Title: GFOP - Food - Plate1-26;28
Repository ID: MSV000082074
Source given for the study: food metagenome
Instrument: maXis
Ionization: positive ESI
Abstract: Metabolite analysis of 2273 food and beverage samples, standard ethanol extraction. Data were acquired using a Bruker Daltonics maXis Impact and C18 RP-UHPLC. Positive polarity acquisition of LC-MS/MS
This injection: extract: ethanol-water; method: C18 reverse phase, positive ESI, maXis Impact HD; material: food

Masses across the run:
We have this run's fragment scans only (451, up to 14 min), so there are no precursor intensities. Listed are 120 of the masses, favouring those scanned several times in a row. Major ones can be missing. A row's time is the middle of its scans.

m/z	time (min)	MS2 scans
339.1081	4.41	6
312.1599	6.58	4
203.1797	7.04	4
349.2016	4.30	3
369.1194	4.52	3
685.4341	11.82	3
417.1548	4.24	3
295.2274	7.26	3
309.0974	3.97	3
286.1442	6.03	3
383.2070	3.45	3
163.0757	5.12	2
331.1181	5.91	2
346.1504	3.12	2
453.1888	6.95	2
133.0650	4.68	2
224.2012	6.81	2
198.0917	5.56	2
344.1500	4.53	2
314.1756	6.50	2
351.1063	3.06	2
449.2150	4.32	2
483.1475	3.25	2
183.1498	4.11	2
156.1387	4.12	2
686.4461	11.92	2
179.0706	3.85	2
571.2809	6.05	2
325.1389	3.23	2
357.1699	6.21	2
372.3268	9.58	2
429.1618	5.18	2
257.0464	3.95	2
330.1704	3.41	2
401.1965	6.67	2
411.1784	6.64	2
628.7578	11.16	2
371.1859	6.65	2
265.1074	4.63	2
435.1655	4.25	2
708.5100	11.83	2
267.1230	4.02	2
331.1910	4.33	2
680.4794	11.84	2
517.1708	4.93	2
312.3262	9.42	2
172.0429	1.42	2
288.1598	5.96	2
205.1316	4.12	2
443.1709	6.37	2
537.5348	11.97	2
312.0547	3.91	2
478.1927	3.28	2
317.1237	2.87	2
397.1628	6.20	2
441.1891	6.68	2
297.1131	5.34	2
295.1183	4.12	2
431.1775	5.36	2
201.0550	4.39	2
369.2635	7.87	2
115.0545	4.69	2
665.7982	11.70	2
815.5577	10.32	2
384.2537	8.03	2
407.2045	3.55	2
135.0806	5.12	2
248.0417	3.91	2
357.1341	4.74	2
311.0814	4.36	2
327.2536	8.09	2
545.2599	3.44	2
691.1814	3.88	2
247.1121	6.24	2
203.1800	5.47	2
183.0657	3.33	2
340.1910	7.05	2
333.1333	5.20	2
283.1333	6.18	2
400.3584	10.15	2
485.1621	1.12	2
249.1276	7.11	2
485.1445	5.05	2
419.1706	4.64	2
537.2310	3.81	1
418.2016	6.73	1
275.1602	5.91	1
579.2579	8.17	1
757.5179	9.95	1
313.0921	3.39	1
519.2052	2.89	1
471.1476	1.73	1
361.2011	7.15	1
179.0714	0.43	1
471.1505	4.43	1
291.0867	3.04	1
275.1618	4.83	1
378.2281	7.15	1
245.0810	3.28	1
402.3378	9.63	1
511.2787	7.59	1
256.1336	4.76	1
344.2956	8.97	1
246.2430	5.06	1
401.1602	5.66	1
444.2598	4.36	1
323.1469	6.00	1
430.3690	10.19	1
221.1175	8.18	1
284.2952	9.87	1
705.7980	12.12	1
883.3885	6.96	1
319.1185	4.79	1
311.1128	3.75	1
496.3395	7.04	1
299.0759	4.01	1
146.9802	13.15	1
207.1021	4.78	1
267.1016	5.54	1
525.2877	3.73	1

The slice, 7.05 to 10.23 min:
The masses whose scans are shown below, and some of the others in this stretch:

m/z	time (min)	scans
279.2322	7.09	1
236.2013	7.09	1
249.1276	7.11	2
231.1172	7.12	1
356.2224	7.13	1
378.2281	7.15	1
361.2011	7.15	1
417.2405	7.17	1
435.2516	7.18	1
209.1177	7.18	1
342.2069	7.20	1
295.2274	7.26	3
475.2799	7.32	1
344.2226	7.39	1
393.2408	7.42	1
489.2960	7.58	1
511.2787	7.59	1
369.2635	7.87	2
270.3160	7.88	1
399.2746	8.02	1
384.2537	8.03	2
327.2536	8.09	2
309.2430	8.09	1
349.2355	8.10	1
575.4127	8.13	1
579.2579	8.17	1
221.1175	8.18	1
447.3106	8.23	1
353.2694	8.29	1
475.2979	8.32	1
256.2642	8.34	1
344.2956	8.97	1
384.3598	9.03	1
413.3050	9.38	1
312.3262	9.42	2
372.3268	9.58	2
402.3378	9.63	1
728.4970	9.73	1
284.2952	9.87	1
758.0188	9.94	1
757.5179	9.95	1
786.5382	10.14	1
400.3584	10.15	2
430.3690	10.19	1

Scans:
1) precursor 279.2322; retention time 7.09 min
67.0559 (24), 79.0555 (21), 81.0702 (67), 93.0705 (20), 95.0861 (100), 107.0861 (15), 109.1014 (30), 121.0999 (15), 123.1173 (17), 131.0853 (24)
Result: Likely the lipid FA 18:3 (C18H30O2, [M+H]+). Confidence 0.81.
Fragment ions:
81.0702 C6H9+ loss of C12H22O2
93.0705 C7H9+ loss of C11H22O2
95.0861 C7H11+ loss of C11H20O2
107.0861 C8H11+ loss of C10H20O2
109.1014 C8H13+ loss of C10H18O2
123.1173 C9H15+ loss of C9H16O2
131.0853 C10H11+

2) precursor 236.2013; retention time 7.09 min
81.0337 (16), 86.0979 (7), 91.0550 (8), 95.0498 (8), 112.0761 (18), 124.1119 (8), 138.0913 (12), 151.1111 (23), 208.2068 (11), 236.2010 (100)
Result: Likely the lipid FA 10:2 amide of piperidine (C15H25NO, [M+H]+). Confidence 0.75.
Fragment ions:
81.0337 C5H5O+ loss of C10H21N
91.0550 C7H7+ loss of C8H19NO
95.0498 C6H7O+ loss of C9H19N
112.0761 C6H10NO+ loss of C9H16
124.1119 C8H14N+ loss of C7H12O
138.0913 C8H12NO+ loss of C7H14
151.1111 C10H15O+ loss of C5H11N
208.2068 C14H26N+ loss of CO
236.2010 precursor

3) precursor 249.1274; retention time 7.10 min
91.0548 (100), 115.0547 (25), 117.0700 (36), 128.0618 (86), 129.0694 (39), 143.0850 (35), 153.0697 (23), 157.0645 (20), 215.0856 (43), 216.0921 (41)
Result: Likely formula C18H16O ([M+H]+, ion C18H17O+). Confidence 0.92.
Fragment ions:
91.0548 C7H7+ loss of C11H10O
115.0547 C9H7+ loss of C9H10O
117.0700 C9H9+ loss of C9H8O
128.0618 C10H8+•
129.0694 C10H9+ loss of C8H8O
143.0850 C11H11+ loss of C7H6O
153.0697 C12H9+ loss of C6H8O
157.0645 C11H9O+ loss of C7H8
215.0856 C17H11+
Chance of each structure for C18H16O [M+H]+:
1,6-diphenylhexa-3,5-dien-2-one, O=C(C=CC=Cc1ccccc1)Cc1ccccc1, p=8%
2-benzylidene-5-phenylpent-4-enal, O=CC(=Cc1ccccc1)CC=Cc1ccccc1, p=8%
6-benzylidene-8,9-dihydro-7H-benzo[7]annulen-5-one, O=C1C(=Cc2ccccc2)CCCc2ccccc21, p=4%
2-methyl-1,5-diphenylpenta-1,4-dien-3-one, CC(=Cc1ccccc1)C(=O)C=Cc1ccccc1, p=3%
not listed, p=77%

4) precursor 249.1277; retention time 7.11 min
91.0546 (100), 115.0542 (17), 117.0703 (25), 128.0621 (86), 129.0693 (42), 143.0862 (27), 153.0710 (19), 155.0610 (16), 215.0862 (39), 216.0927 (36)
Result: Likely formula C18H16O ([M+H]+, ion C18H17O+). Confidence 0.92.
Fragment ions:
91.0546 C7H7+ loss of C11H10O
115.0542 C9H7+ loss of C9H10O
117.0703 C9H9+ loss of C9H8O
128.0621 C10H8+•
129.0693 C10H9+ loss of C8H8O
143.0862 C11H11+ loss of C7H6O
153.0710 C12H9+ loss of C6H8O
215.0862 C17H11+
Chance of each structure for C18H16O [M+H]+:
1,6-diphenylhexa-3,5-dien-2-one, O=C(C=CC=Cc1ccccc1)Cc1ccccc1, p=8%
2-benzylidene-5-phenylpent-4-enal, O=CC(=Cc1ccccc1)CC=Cc1ccccc1, p=8%
6-benzylidene-8,9-dihydro-7H-benzo[7]annulen-5-one, O=C1C(=Cc2ccccc2)CCCc2ccccc21, p=4%
2-methyl-1,5-diphenylpenta-1,4-dien-3-one, CC(=Cc1ccccc1)C(=O)C=Cc1ccccc1, p=3%
not listed, p=77%

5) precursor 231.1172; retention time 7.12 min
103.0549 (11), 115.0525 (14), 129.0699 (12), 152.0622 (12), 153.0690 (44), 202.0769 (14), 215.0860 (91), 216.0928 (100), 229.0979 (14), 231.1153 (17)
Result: Elutes with scan 3, and together they fit one molecule, C18H16O, as [M+H]+ there and [M+H-H2O]+ here. The ion is then C18H15+.
Fragment ions:
103.0549 C8H7+ loss of C10H8
129.0699 C10H9+ loss of C8H6
152.0622 C12H8+•
215.0860 C17H11+ loss of CH4
216.0928 C17H12+•
231.1153 precursor

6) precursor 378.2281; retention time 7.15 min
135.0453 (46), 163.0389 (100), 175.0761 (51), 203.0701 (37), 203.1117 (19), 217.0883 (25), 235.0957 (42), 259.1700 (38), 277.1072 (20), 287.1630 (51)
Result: Likely formula C21H28O5 ([M+NH4]+, ion C21H32NO5+). Confidence 0.97.
Fragment ions:
163.0389 C9H7O3+
175.0761 C11H11O2+
203.0701 C12H11O3+ loss of C9H21NO2
259.1700 C17H23O2+ loss of C4H9NO3
277.1072 C15H17O5+ loss of C6H15N

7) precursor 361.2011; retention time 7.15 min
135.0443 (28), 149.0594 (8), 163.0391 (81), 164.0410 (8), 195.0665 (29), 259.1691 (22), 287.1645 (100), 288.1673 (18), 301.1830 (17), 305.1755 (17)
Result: Elutes with scan 6, and together they fit one molecule, C21H28O5, as [M+NH4]+ there and [M+H]+ here. So this ion is probably C21H29O5+.
Fragment ions:
135.0443 C8H7O2+
149.0594 C9H9O2+
163.0391 C9H7O3+ loss of C12H22O2
195.0665 C10H11O4+ loss of C11H18O
259.1691 C17H23O2+ loss of C4H6O3
287.1645 C18H23O3+ loss of C3H6O2
305.1755 C18H25O4+ loss of C3H4O

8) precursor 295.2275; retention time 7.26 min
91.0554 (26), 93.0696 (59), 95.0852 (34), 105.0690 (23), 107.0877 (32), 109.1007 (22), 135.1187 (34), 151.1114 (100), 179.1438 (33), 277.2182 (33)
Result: The ion is C18H31O3+. Confidence 1.00.
Fragment ions:
93.0696 C7H9+
95.0852 C7H11+
109.1007 C8H13+ loss of C10H18O3
151.1114 C10H15O+ loss of C8H16O2
179.1438 C12H19O+ loss of C6H12O2

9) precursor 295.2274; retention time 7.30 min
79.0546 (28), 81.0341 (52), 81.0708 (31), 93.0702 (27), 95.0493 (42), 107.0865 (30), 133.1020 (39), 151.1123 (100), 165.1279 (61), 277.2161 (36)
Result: Likely the lipid FA 18:3;O (C18H30O3, [M+H]+). Confidence 0.70.
Fragment ions:
79.0546 C6H7+
81.0341 C5H5O+
81.0708 C6H9+
93.0702 C7H9+
95.0493 C6H7O+
107.0865 C8H11+ loss of C10H20O3
133.1020 C10H13+ loss of C8H18O3
151.1123 C10H15O+ loss of C8H16O2
165.1279 C11H17O+ loss of C7H14O2
277.2161 C18H29O2+ loss of H2O

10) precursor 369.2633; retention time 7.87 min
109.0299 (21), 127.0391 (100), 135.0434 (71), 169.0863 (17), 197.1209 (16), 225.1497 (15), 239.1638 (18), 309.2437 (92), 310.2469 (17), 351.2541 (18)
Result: By mass alone: 169.0863 C9H13O3+, 127.0391 C6H7O3+. No formula scored well. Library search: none.

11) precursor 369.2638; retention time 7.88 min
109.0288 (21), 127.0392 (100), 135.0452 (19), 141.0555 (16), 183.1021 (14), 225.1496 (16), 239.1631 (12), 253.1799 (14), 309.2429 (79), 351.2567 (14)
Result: Best ion formula, uncertain: C21H37O5+. This scan alone may not settle the call. Confidence 0.90.
Fragment ions:
109.0288 C6H5O2+
127.0392 C6H7O3+
135.0452 C8H7O2+
141.0555 C7H9O3+
183.1021 C10H15O3+ loss of C11H22O2
225.1496 C13H21O3+ loss of C8H16O2
253.1799 C15H25O3+ loss of C6H12O2
309.2429 C19H33O3+ loss of C2H4O2

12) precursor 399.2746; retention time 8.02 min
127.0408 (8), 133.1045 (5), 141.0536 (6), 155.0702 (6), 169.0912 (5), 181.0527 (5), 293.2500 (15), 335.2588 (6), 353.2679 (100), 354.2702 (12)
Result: The ion is C22H39O6+.

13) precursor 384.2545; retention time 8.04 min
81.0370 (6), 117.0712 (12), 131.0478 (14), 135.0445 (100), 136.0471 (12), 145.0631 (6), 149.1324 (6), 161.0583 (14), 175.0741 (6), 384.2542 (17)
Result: The ion is C24H34NO3+. Confidence 0.95. Class: Benzodioxoles. This scan alone may not settle the call.
Fragment ions:
135.0445 C8H7O2+
149.1324 C11H17+
384.2542 precursor

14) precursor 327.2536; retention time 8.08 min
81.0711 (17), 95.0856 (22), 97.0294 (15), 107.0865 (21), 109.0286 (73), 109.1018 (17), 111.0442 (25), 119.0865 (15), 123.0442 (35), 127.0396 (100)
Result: Likely formula C19H34O4 ([M+H]+, ion C19H35O4+). Confidence 0.88.
Fragment ions:
95.0856 C7H11+
97.0294 C5H5O2+
107.0865 C8H11+
109.0286 C6H5O2+
109.1018 C8H13+
111.0442 C6H7O2+
119.0865 C9H11+
123.0442 C7H7O2+
127.0396 C6H7O3+
Chance of each structure for C19H34O4 [M+H]+:
4-hydroxy-5-methoxy-5-methyl-3-tridecylideneoxolan-2-one, CCCCCCCCCCCCC=C1C(=O)OC(C)(OC)C1O, p=13%
CCCCCCCCCCCCCC=C1C(=O)OC(C)(O)C1O (in silico), p=8%
not listed, p=79%

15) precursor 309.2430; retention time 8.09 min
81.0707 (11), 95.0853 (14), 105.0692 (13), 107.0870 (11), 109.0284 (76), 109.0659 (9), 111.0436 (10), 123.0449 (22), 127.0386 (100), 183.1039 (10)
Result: Comes out with scan 14, and the two masses fit one molecule, C19H34O4, as [M+H]+ there and [M+H-H2O]+ here. That would make the ion C19H33O3+.
Fragment ions:
81.0707 C6H9+
95.0853 C7H11+
105.0692 C8H9+
109.0284 C6H5O2+
109.0659 C7H9O+
111.0436 C6H7O2+ loss of C13H26O
123.0449 C7H7O2+ loss of C12H26O
127.0386 C6H7O3+ loss of C13H26

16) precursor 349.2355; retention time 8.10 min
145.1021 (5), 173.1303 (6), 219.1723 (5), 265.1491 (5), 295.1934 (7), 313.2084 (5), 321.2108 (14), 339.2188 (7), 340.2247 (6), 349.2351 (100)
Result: Appears at about the same time as scan 14, and together they fit one molecule, C19H34O4, as [M+H]+ there and [M+Na]+ here. The ion is then C19H34NaO4+.

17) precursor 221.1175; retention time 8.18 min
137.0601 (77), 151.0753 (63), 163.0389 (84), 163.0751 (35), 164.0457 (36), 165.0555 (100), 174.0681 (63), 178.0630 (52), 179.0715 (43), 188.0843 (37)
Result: The ion is C13H17O3+. Confidence 0.99.
Fragment ions:
137.0601 C8H9O2+ loss of C5H8O
151.0753 C9H11O2+ loss of C4H6O
163.0389 C9H7O3+ loss of C4H10
163.0751 C10H11O2+ loss of C3H6O
165.0555 C9H9O3+ loss of C4H8
174.0681 C11H10O2+•
178.0630 C10H10O3+•
179.0715 C10H11O3+ loss of C3H6
188.0843 C12H12O2+•

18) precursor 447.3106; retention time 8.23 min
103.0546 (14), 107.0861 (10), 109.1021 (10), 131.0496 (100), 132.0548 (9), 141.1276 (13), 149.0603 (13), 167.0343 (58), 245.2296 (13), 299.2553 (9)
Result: Best ion formula, uncertain: C27H43O5+. Confidence 0.66.
Fragment ions:
103.0546 C8H7+
107.0861 C8H11+
109.1021 C8H13+
131.0496 C9H7O+
141.1276 C9H17O+
149.0603 C9H9O2+
167.0343 C8H7O4+

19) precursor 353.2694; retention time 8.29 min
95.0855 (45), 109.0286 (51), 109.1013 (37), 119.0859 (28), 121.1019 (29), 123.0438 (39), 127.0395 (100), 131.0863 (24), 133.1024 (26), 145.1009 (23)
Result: Best ion formula, uncertain: C21H37O4+. Confidence 0.79.
Fragment ions:
95.0855 C7H11+
109.0286 C6H5O2+
109.1013 C8H13+
119.0859 C9H11+
121.1019 C9H13+
123.0438 C7H7O2+
127.0395 C6H7O3+
131.0863 C10H11+
133.1024 C10H13+
145.1009 C11H13+

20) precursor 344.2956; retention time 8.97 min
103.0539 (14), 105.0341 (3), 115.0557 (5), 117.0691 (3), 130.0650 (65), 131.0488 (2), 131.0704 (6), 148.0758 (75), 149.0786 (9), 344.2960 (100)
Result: The ion is C23H38NO+. Confidence 0.99.
Fragment ions:
103.0539 C8H7+
105.0341 C7H5O+
130.0650 C9H8N+
148.0758 C9H10NO+ loss of C14H28
344.2960 precursor

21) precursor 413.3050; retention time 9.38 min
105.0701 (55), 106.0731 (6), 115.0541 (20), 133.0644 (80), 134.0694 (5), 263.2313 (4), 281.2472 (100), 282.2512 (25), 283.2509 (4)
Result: Best ion formula, uncertain: C27H41O3+. Confidence 0.50.
Fragment ions:
105.0701 C8H9+
115.0541 C9H7+
133.0644 C9H9O+
281.2472 C18H33O2+ loss of C9H8O

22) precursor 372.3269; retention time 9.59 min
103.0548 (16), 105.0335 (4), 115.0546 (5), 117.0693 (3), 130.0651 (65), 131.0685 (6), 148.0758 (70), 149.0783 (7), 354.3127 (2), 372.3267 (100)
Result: Likely formula C25H41NO ([M+H]+, ion C25H42NO+). Confidence 0.82.
Fragment ions:
103.0548 C8H7+
105.0335 C7H5O+
115.0546 C9H7+
117.0693 C9H9+
130.0651 C9H8N+
148.0758 C9H10NO+
372.3267 precursor
Chance of each structure for C25H41NO [M+H]+:
N-hexadecyl-3-phenylprop-2-enamide, CCCCCCCCCCCCCCCCNC(=O)C=Cc1ccccc1, p=21%
CCCCCCCCCCCCCCCC[N+]([O-])=CC=Cc1ccccc1 (in silico), p=15%
not listed, p=64%

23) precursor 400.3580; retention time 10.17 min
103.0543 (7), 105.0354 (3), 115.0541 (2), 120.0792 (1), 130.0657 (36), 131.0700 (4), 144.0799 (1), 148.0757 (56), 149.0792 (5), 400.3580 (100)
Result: Level 4: C27H45NO | [M+H]+.
Fragment ions:
103.0543 C8H7+
115.0541 C9H7+
130.0657 C9H8N+
148.0757 C9H10NO+
400.3580 precursor

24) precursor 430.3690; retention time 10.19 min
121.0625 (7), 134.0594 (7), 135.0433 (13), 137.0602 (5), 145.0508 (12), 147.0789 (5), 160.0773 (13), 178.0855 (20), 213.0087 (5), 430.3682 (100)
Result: By mass alone: 145.0508 C7H5N4+, 137.0602 C8H9O2+. No formula scored well. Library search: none.

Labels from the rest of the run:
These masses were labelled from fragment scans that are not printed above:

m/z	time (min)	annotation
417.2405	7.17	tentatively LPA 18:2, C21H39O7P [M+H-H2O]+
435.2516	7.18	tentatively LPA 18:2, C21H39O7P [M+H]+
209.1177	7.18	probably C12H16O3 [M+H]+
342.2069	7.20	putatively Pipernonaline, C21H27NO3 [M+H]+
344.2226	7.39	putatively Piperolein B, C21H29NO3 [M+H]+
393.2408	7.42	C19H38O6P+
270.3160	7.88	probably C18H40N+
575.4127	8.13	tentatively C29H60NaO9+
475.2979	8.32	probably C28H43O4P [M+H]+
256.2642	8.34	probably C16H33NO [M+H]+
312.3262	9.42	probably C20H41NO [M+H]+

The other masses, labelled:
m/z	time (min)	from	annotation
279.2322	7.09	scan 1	likely FA 18:3, C18H30O2 [M+H]+
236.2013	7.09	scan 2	likely FA 10:2 amide of piperidine, C15H25NO [M+H]+
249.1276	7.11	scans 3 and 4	probably C18H16O [M+H]+
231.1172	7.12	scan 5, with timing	probably [M+H-H2O]+ of the molecule that gives 249.1276 (C18H16O)
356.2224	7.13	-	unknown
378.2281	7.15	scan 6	probably C21H28O5 [M+NH4]+
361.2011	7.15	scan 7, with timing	probably [M+H]+ of the molecule that gives 378.2281 (C21H28O5)
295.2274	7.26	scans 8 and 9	likely FA 18:3;O, C18H30O3 [M+H]+
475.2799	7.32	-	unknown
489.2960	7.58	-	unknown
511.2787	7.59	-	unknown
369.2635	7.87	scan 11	tentatively C21H37O5+
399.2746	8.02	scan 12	probably C22H39O6+
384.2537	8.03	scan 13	probably C24H34NO3+
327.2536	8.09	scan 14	probably C19H34O4 [M+H]+
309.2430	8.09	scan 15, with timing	probably [M+H-H2O]+ of the molecule that gives 327.2536 (C19H34O4)
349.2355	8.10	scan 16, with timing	probably [M+Na]+ of the molecule that gives 327.2536 (C19H34O4)
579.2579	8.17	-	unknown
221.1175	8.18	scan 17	C13H17O3+
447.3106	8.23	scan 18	tentatively C27H43O5+
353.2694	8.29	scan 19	tentatively C21H37O4+
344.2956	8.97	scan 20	C23H38NO+
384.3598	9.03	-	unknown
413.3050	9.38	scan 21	tentatively C27H41O3+
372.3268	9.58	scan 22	probably C25H41NO [M+H]+
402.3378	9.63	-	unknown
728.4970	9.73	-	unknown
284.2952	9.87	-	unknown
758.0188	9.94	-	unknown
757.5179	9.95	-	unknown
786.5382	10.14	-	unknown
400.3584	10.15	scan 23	probably C27H45NO [M+H]+
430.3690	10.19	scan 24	unknown

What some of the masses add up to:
- At 7.11 min, 2 masses probably come from one molecule, C18H16O: 249.1276 [M+H]+ and 231.1172 [M+H-H2O]+.
- At 7.15 min, 2 masses probably come from one molecule, C21H28O5: 378.2281 [M+NH4]+ and 361.2011 [M+H]+.
- At 8.09 min, 3 masses probably come from one molecule, C19H34O4: 327.2536 [M+H]+, 349.2355 [M+Na]+ and 309.2430 [M+H-H2O]+.